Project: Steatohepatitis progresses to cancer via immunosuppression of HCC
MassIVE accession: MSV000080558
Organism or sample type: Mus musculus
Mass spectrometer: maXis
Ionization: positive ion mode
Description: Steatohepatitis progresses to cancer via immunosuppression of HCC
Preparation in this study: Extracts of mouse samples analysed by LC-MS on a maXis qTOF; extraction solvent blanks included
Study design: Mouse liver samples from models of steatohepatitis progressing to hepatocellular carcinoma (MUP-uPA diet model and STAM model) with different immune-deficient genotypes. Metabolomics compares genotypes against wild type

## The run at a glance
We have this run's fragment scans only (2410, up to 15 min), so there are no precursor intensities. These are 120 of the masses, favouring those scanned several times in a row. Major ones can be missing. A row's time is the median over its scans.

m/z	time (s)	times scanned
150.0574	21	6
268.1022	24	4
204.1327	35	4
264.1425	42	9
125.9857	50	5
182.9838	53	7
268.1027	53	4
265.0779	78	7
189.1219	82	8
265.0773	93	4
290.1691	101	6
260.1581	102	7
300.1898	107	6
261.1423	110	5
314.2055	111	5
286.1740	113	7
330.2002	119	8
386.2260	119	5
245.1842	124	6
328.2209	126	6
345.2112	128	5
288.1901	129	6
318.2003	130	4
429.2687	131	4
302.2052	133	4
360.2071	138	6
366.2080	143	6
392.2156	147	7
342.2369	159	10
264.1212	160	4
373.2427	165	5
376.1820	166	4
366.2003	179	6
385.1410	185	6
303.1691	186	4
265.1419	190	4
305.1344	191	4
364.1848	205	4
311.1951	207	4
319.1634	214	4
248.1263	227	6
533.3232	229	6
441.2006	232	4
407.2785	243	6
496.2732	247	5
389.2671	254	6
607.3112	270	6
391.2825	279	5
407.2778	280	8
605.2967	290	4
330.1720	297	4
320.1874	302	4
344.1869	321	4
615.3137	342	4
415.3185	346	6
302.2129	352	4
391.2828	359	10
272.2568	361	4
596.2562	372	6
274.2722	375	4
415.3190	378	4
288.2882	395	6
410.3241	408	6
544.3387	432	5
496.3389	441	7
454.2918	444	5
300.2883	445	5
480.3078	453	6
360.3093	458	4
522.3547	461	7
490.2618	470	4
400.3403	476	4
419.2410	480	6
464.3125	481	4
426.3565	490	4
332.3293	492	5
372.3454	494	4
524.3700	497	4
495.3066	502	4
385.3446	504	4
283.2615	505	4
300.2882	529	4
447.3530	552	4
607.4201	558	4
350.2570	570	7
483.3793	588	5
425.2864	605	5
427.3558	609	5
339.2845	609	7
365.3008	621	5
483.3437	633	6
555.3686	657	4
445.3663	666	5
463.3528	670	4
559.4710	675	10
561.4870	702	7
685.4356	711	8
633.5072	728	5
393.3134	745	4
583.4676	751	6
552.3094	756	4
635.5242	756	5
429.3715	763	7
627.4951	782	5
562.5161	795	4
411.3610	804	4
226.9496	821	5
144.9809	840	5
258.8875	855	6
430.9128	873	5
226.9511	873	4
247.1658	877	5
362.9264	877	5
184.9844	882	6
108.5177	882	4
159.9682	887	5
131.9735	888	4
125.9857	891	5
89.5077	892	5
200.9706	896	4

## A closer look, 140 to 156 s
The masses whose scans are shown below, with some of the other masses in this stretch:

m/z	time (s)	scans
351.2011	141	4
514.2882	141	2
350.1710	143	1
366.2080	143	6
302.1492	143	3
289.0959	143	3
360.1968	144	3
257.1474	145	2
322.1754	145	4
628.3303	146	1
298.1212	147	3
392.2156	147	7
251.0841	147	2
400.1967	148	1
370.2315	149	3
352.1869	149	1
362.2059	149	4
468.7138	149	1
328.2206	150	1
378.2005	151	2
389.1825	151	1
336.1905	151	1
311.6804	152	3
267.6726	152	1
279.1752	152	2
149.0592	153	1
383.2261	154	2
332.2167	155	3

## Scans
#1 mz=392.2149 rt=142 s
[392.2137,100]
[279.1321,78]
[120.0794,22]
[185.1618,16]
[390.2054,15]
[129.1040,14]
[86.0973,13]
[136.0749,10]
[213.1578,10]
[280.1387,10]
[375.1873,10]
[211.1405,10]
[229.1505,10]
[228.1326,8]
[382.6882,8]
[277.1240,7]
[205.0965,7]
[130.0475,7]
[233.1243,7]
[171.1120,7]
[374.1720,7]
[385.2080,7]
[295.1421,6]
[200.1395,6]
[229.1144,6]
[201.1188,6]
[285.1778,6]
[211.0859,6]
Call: C20H30N3O5+; most likely C20H29N3O5 as [M+H]+. No structure assigned. A better scan would help confirm this.
Peaks: 86.0973 = C5H12N+; 120.0794 = C8H10N+; 130.0475 = C5H8NO3+; 136.0749 = C8H10NO+; 171.1120 = C8H15N2O2+; 185.1618 = C10H21N2O+; 205.0965 = C11H13N2O2+; 211.0859 = C13H11N2O+; 213.1578 = C11H21N2O2+; 228.1326 = C10H18N3O3+; 229.1144 = C10H17N2O4+; 279.1321 = C14H19N2O4+; 285.1778 = C14H25N2O4+; 295.1421 = C18H19N2O2+; 375.1873 = C20H27N2O5+ loss of NH3; 392.2137 = C20H30N3O5+ (precursor)
Chance of each structure for C20H29N3O5 [M+H]+: Tyr-Pro-Ile, CCC(C)C(NC(=O)C1CCCN1C(=O)C(N)Cc1ccc(O)cc1)C(=O)O 0.06; Tyr-Pro-Leu, CC(C)CC(NC(=O)C1CCCN1C(=O)C(N)Cc1ccc(O)cc1)C(=O)O 0.05; something else 0.89

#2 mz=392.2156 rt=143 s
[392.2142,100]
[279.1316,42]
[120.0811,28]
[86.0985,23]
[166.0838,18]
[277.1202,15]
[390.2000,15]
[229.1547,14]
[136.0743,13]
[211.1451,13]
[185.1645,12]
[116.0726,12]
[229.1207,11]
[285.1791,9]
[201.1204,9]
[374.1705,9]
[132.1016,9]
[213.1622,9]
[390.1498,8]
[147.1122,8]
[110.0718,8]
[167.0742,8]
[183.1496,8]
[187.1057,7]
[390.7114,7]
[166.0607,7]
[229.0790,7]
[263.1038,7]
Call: C20H30N3O5+; most likely C20H29N3O5 as [M+H]+. No structure assigned. A better scan would help confirm this.
Peaks: 120.0811 = C8H10N+; 132.1016 = C6H14NO2+; 136.0743 = C8H10NO+; 147.1122 = C6H15N2O2+; 166.0607 = C7H8N3O2+; 166.0838 = C9H12NO2+; 183.1496 = C10H19N2O+; 185.1645 = C10H21N2O+; 187.1057 = C8H15N2O3+; 201.1204 = C9H17N2O3+; 211.1451 = C16H19+; 213.1622 = C16H21+; 229.0790 = C9H13N2O5+; 229.1207 = C15H17O2+; 229.1547 = C11H21N2O3+; 277.1202 = C19H17O2+; 279.1316 = C14H19N2O4+; 285.1791 = C14H25N2O4+; 392.2142 = C20H30N3O5+ (precursor)
Chance of each structure for C20H29N3O5 [M+H]+: Tyr-Pro-Ile, CCC(C)C(NC(=O)C1CCCN1C(=O)C(N)Cc1ccc(O)cc1)C(=O)O 0.06; Tyr-Pro-Leu, CC(C)CC(NC(=O)C1CCCN1C(=O)C(N)Cc1ccc(O)cc1)C(=O)O 0.05; something else 0.89

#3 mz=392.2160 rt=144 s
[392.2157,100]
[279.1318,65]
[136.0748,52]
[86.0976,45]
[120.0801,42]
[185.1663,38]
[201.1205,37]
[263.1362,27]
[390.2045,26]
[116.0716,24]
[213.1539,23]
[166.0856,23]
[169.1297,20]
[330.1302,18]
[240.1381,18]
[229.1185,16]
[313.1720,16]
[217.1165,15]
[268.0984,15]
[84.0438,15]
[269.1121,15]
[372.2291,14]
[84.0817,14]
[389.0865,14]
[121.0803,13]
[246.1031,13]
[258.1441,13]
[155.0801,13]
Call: C20H30N3O5+; most likely C20H29N3O5 as [M+H]+. No structure assigned. A better scan would help confirm this.
Peaks: 84.0438 = C4H6NO+; 84.0817 = C5H10N+; 86.0976 = C5H12N+; 116.0716 = C5H10NO2+; 120.0801 = C8H10N+; 136.0748 = C8H10NO+; 155.0801 = C7H11N2O2+; 166.0856 = C9H12NO2+; 201.1205 = C9H17N2O3+; 217.1165 = C9H17N2O4+; 240.1381 = C16H18NO+; 258.1441 = C11H20N3O4+; 263.1362 = C14H19N2O3+; 269.1121 = C12H17N2O5+; 279.1318 = C14H19N2O4+; 313.1720 = C15H25N2O5+ loss of C5H5N; 392.2157 = C20H30N3O5+ (precursor)
Chance of each structure for C20H29N3O5 [M+H]+: Tyr-Pro-Ile, CCC(C)C(NC(=O)C1CCCN1C(=O)C(N)Cc1ccc(O)cc1)C(=O)O 0.06; Tyr-Pro-Leu, CC(C)CC(NC(=O)C1CCCN1C(=O)C(N)Cc1ccc(O)cc1)C(=O)O 0.05; something else 0.89

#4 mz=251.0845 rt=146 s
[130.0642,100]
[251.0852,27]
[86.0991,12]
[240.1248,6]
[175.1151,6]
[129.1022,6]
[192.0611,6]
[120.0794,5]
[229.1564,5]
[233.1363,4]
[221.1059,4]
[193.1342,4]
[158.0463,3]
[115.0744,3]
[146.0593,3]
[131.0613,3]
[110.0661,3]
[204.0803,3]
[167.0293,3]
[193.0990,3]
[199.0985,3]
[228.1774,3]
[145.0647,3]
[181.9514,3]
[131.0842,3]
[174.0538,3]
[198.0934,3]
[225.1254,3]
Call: Tentative composition C12H15N2O2S+.
Peaks: 120.0794 = C8H10N+; 130.0642 = C9H8N+; 251.0852 = C12H15N2O2S+ (precursor)

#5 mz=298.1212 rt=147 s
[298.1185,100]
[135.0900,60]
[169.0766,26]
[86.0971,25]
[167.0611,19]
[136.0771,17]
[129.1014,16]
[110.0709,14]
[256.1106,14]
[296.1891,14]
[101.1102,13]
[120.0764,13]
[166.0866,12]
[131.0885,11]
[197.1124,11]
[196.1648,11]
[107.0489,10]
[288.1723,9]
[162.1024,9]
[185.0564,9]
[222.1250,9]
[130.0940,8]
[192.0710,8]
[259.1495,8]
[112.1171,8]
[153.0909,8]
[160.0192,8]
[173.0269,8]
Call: Precursor loses C2H2O to 256.1106, C5H7NO3 to 169.0766. Small ions: 86.0971 C5H12N+. Commonly read as 86.0971 (leucine or isoleucine immonium), though other structures fit. Formula candidates: C13H20N3O3S+ 0.29. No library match.

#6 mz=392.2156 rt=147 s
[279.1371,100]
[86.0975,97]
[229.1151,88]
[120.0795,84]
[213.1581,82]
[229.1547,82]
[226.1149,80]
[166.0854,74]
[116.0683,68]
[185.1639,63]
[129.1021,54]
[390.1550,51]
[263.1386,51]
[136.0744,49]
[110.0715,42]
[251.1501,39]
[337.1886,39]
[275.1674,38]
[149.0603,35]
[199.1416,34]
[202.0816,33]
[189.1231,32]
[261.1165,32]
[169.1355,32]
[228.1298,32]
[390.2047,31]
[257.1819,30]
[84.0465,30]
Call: Small ions: 116.0683 C5H10NO2+, 86.0975 C5H12N+. Commonly read as 86.0975 (leucine or isoleucine immonium), though other structures fit. No formula scored well. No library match.

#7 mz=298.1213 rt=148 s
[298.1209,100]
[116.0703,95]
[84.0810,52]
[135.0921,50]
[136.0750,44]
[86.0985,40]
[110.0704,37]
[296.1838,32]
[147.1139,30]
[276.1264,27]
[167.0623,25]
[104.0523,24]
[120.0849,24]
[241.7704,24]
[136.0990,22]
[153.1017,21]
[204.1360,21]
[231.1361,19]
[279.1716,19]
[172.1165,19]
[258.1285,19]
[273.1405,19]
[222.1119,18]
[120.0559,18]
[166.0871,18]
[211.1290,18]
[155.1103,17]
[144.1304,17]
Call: Small ions: 116.0703 C5H10NO2+, 84.0810 C5H10N+. Commonly read as 84.0810 (lysine or pipecolate immonium), though other structures fit. Formula candidates: C14H21NO4P+ 0.18. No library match.

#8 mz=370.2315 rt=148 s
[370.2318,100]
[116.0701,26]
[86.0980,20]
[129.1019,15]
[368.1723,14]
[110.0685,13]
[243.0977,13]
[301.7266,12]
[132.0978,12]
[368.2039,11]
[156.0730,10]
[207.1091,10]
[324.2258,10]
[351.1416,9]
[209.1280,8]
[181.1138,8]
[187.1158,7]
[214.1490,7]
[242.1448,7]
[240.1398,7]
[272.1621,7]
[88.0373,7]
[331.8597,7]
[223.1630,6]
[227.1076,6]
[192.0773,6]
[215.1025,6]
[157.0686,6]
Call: Tentative composition C18H32N3O5+. A better scan would help confirm this.

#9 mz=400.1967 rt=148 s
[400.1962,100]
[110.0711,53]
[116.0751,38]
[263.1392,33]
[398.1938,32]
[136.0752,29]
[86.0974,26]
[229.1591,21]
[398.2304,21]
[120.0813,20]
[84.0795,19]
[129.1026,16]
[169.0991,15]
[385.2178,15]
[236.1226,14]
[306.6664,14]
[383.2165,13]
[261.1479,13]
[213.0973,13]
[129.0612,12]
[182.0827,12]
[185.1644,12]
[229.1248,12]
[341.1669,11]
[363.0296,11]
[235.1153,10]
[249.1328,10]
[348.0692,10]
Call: Small ions: 86.0974 C5H12N+, 84.0795 C5H10N+. Commonly read as 86.0974 (leucine or isoleucine immonium), 84.0795 (lysine or pipecolate immonium), though other structures fit. No formula scored well. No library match.

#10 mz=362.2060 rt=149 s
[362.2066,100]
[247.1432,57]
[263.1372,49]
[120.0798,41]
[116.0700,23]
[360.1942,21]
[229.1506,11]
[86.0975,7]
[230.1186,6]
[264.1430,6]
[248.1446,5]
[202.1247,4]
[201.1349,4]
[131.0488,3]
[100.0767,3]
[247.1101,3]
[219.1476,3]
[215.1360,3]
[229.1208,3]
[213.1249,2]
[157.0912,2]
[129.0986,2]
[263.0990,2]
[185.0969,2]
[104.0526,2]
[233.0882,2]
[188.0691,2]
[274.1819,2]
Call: Tentatively Val-Phe-Pro, CC(C)C(N)C(=O)NC(Cc1ccccc1)C(=O)N1CCCC1C(=O)O or a related isomer (C19H27N3O4, [M+H]+).
Peaks: 86.0975 = C5H12N+; 100.0767 = C5H10NO+; 116.0700 = C5H10NO2+; 120.0798 = C8H10N+; 131.0488 = C9H7O+; 213.1249 = C15H17O+; 215.1360 = C10H19N2O3+; 219.1476 = C13H19N2O+; 229.1208 = C15H17O2+; 230.1186 = C14H16NO2+; 247.1101 = C18H15O+; 247.1432 = C14H19N2O2+; 263.1372 = C14H19N2O3+ loss of C5H9NO; 362.2066 = C19H28N3O4+ (precursor)

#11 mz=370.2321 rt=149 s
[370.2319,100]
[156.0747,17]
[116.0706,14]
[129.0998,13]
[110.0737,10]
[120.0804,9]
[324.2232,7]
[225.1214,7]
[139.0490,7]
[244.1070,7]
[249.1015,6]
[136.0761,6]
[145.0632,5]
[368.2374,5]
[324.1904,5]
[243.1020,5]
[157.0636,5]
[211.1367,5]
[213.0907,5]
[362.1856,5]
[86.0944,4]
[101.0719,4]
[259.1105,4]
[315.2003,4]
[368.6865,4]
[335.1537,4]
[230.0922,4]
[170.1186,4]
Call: Tentative composition C18H32N3O5+. A better scan would help confirm this.
Peaks: 86.0944 = C5H12N+; 101.0719 = C4H9N2O+; 116.0706 = C5H10NO2+; 120.0804 = C8H10N+; 129.0998 = C6H13N2O+; 136.0761 = C8H10NO+; 139.0490 = C6H7N2O2+; 145.0632 = C10H9O+; 156.0747 = C6H10N3O2+; 157.0636 = C11H9O+; 225.1214 = C11H17N2O3+; 324.1904 = C16H26N3O4+ loss of C2H6O; 324.2232 = C17H30N3O3+ loss of CH2O2; 370.2319 = C18H32N3O5+ (precursor)

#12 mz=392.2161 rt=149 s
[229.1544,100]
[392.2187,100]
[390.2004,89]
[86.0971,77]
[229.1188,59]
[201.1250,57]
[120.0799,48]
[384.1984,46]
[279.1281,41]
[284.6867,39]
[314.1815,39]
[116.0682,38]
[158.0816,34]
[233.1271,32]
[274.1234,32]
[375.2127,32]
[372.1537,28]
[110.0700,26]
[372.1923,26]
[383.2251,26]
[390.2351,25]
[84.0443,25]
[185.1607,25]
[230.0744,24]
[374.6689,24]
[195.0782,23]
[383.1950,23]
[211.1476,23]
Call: C20H30N3O5+; most likely C20H29N3O5 as [M+H]+. No structure assigned. A better scan would help confirm this.
Peaks: 84.0443 = C4H6NO+; 86.0971 = C5H12N+; 110.0700 = C5H8N3+; 116.0682 = C5H10NO2+; 120.0799 = C8H10N+; 158.0816 = C7H12NO3+; 195.0782 = C14H11O+; 201.1250 = C14H17O+; 211.1476 = C16H19+; 229.1544 = C11H21N2O3+; 230.0744 = C8H12N3O5+; 233.1271 = C13H17N2O2+; 274.1234 = C19H16NO+; 392.2187 = C20H30N3O5+ (precursor)
Chance of each structure for C20H29N3O5 [M+H]+: Tyr-Pro-Ile, CCC(C)C(NC(=O)C1CCCN1C(=O)C(N)Cc1ccc(O)cc1)C(=O)O 0.06; Tyr-Pro-Leu, CC(C)CC(NC(=O)C1CCCN1C(=O)C(N)Cc1ccc(O)cc1)C(=O)O 0.05; something else 0.89

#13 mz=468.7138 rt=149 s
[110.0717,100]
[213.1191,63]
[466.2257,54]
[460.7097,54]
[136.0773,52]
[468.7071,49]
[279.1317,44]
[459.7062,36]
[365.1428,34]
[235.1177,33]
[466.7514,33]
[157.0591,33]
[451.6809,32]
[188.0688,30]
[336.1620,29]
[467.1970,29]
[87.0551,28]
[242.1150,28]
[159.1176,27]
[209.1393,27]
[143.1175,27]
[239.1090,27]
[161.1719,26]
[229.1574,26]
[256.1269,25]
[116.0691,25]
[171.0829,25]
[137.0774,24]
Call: Small ions: 116.0691 C5H10NO2+, 87.0551 C3H7N2O+. No formula scored well. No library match.

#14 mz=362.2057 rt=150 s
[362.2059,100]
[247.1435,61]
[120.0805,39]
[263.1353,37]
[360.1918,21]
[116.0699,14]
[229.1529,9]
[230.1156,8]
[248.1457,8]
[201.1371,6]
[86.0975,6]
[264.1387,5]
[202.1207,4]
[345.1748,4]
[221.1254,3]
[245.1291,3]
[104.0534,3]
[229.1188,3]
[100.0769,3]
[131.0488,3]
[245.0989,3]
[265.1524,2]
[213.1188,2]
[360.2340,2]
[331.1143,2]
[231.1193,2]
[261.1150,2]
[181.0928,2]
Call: Tentatively Val-Phe-Pro, CC(C)C(N)C(=O)NC(Cc1ccccc1)C(=O)N1CCCC1C(=O)O or a related isomer (C19H27N3O4, [M+H]+).
Peaks: 86.0975 = C5H12N+; 116.0699 = C5H10NO2+; 120.0805 = C8H10N+; 131.0488 = C9H7O+; 201.1371 = C13H17N2+; 202.1207 = C13H16NO+; 221.1254 = C12H17N2O2+; 229.1529 = C11H21N2O3+; 230.1156 = C14H16NO2+; 245.1291 = C14H17N2O2+; 247.1435 = C14H19N2O2+; 263.1353 = C14H19N2O3+ loss of C5H9NO; 265.1524 = C14H21N2O3+ loss of C5H7NO; 362.2059 = C19H28N3O4+ (precursor)

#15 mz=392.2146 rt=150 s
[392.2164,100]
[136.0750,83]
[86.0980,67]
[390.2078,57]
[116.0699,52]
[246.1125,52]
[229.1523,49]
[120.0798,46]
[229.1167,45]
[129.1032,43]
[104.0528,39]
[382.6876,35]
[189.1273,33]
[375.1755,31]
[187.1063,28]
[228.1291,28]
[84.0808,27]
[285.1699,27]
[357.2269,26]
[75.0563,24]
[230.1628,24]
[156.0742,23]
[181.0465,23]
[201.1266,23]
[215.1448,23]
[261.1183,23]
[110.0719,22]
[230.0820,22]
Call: C20H30N3O5+; most likely C20H29N3O5 as [M+H]+. No structure assigned. A better scan would help confirm this.
Peaks: 75.0563 = C2H7N2O+; 84.0808 = C5H10N+; 116.0699 = C5H10NO2+; 120.0798 = C8H10N+; 136.0750 = C8H10NO+; 156.0742 = C6H10N3O2+; 187.1063 = C8H15N2O3+; 189.1273 = C13H17O+; 201.1266 = C14H17O+; 229.1167 = C10H17N2O4+; 229.1523 = C11H21N2O3+; 230.0820 = C13H12NO3+; 230.1628 = C14H20N3+; 246.1125 = C14H16NO3+; 285.1699 = C15H25O5+; 392.2164 = C20H30N3O5+ (precursor)
Chance of each structure for C20H29N3O5 [M+H]+: Tyr-Pro-Ile, CCC(C)C(NC(=O)C1CCCN1C(=O)C(N)Cc1ccc(O)cc1)C(=O)O 0.06; Tyr-Pro-Leu, CC(C)CC(NC(=O)C1CCCN1C(=O)C(N)Cc1ccc(O)cc1)C(=O)O 0.05; something else 0.89

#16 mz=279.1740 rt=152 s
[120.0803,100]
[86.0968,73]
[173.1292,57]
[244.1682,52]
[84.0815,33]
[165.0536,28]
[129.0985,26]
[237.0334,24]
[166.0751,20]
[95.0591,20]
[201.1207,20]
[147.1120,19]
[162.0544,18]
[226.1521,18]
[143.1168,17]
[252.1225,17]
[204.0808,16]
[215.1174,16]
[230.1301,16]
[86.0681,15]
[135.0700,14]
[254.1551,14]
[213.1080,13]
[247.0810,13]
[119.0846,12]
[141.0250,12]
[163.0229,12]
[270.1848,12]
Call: Small ions: 86.0968 C5H12N+, 84.0815 C5H10N+. Commonly read as 86.0968 (leucine or isoleucine immonium), 84.0815 (lysine or pipecolate immonium), though other structures fit. No formula scored well. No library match.

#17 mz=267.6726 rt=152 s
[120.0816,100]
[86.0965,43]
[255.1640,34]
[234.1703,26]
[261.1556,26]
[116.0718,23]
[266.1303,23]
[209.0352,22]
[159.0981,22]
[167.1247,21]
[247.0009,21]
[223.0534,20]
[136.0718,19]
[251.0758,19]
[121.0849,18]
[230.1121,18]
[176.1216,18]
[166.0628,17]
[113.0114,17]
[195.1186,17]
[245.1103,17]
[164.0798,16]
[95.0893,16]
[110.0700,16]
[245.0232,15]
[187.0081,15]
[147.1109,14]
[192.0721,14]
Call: No formula scored well. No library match.

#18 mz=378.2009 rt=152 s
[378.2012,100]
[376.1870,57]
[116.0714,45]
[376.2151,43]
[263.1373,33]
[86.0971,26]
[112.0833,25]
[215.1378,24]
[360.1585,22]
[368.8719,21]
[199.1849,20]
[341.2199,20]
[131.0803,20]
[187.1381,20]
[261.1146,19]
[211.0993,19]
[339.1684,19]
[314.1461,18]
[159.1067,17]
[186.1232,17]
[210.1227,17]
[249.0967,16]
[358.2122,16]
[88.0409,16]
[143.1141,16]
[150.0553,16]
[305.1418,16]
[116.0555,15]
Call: Tentative composition C17H29N3NaO5+. Another ion of the same compound would help confirm this.

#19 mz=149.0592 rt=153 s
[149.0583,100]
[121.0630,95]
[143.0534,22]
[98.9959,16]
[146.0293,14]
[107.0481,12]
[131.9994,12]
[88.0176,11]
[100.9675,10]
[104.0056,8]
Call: Tentative composition C9H9O2+.
Peaks: 107.0481 = C7H7O+ loss of C2H2O; 121.0630 = C8H9O+ loss of CO; 149.0583 = C9H9O2+ (precursor)
Chance of each structure for C9H8O2 [M+H]+: 2-(3-methoxyphenyl)ethenone, COc1cccc(C=C=O)c1 0.12; something else 0.88

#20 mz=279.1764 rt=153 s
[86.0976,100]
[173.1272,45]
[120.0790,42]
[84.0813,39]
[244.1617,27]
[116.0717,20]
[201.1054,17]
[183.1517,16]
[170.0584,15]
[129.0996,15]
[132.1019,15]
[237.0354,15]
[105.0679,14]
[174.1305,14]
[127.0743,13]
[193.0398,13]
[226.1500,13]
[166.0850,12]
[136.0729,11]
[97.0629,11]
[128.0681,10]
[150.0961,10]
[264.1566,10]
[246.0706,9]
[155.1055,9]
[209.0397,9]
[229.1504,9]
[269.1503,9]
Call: Small ions: 86.0976 C5H12N+, 84.0813 C5H10N+. Commonly read as 86.0976 (leucine or isoleucine immonium), 84.0813 (lysine or pipecolate immonium), though other structures fit. No formula scored well. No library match.

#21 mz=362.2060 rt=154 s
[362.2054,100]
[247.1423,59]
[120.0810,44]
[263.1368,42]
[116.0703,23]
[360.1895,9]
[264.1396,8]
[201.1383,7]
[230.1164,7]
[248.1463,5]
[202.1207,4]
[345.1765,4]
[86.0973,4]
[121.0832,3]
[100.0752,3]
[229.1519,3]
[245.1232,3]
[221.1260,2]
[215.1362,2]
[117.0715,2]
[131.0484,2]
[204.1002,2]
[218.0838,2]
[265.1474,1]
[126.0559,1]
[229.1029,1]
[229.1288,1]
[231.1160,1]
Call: Tentatively Val-Phe-Pro, CC(C)C(N)C(=O)NC(Cc1ccccc1)C(=O)N1CCCC1C(=O)O or a related isomer (C19H27N3O4, [M+H]+). Likely class: Carboxylic acids and derivatives.
Peaks: 86.0973 = C5H12N+; 100.0752 = C5H10NO+; 116.0703 = C5H10NO2+; 120.0810 = C8H10N+; 201.1383 = C13H17N2+; 202.1207 = C13H16NO+; 221.1260 = C12H17N2O2+; 229.1519 = C11H21N2O3+; 230.1164 = C14H16NO2+; 247.1423 = C14H19N2O2+; 263.1368 = C14H19N2O3+ loss of C5H9NO; 345.1765 = C19H25N2O4+ loss of NH3; 362.2054 = C19H28N3O4+ (precursor)

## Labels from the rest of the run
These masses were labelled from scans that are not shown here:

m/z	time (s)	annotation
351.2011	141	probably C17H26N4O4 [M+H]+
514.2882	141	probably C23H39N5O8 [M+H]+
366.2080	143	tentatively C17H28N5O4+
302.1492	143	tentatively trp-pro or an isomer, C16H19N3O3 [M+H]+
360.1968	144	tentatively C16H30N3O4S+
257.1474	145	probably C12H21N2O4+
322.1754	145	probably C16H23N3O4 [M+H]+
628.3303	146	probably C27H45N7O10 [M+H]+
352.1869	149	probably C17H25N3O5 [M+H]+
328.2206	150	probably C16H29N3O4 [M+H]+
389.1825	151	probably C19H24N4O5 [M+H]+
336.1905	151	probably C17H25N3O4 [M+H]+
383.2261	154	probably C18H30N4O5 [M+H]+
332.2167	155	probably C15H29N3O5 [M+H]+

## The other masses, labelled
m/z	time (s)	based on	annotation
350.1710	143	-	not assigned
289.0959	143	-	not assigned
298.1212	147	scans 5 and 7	not assigned
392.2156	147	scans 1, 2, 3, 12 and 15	probably C20H29N3O5 [M+H]+
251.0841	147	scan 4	tentatively C12H15N2O2S+
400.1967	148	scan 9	not assigned
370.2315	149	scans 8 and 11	tentatively C18H32N3O5+
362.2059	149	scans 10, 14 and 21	tentatively Val-Phe-Pro or an isomer, C19H27N3O4 [M+H]+
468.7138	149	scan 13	not assigned
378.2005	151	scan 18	tentatively C17H29N3NaO5+
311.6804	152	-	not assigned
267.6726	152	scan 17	not assigned
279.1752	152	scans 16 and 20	not assigned
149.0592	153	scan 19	tentatively C9H9O2+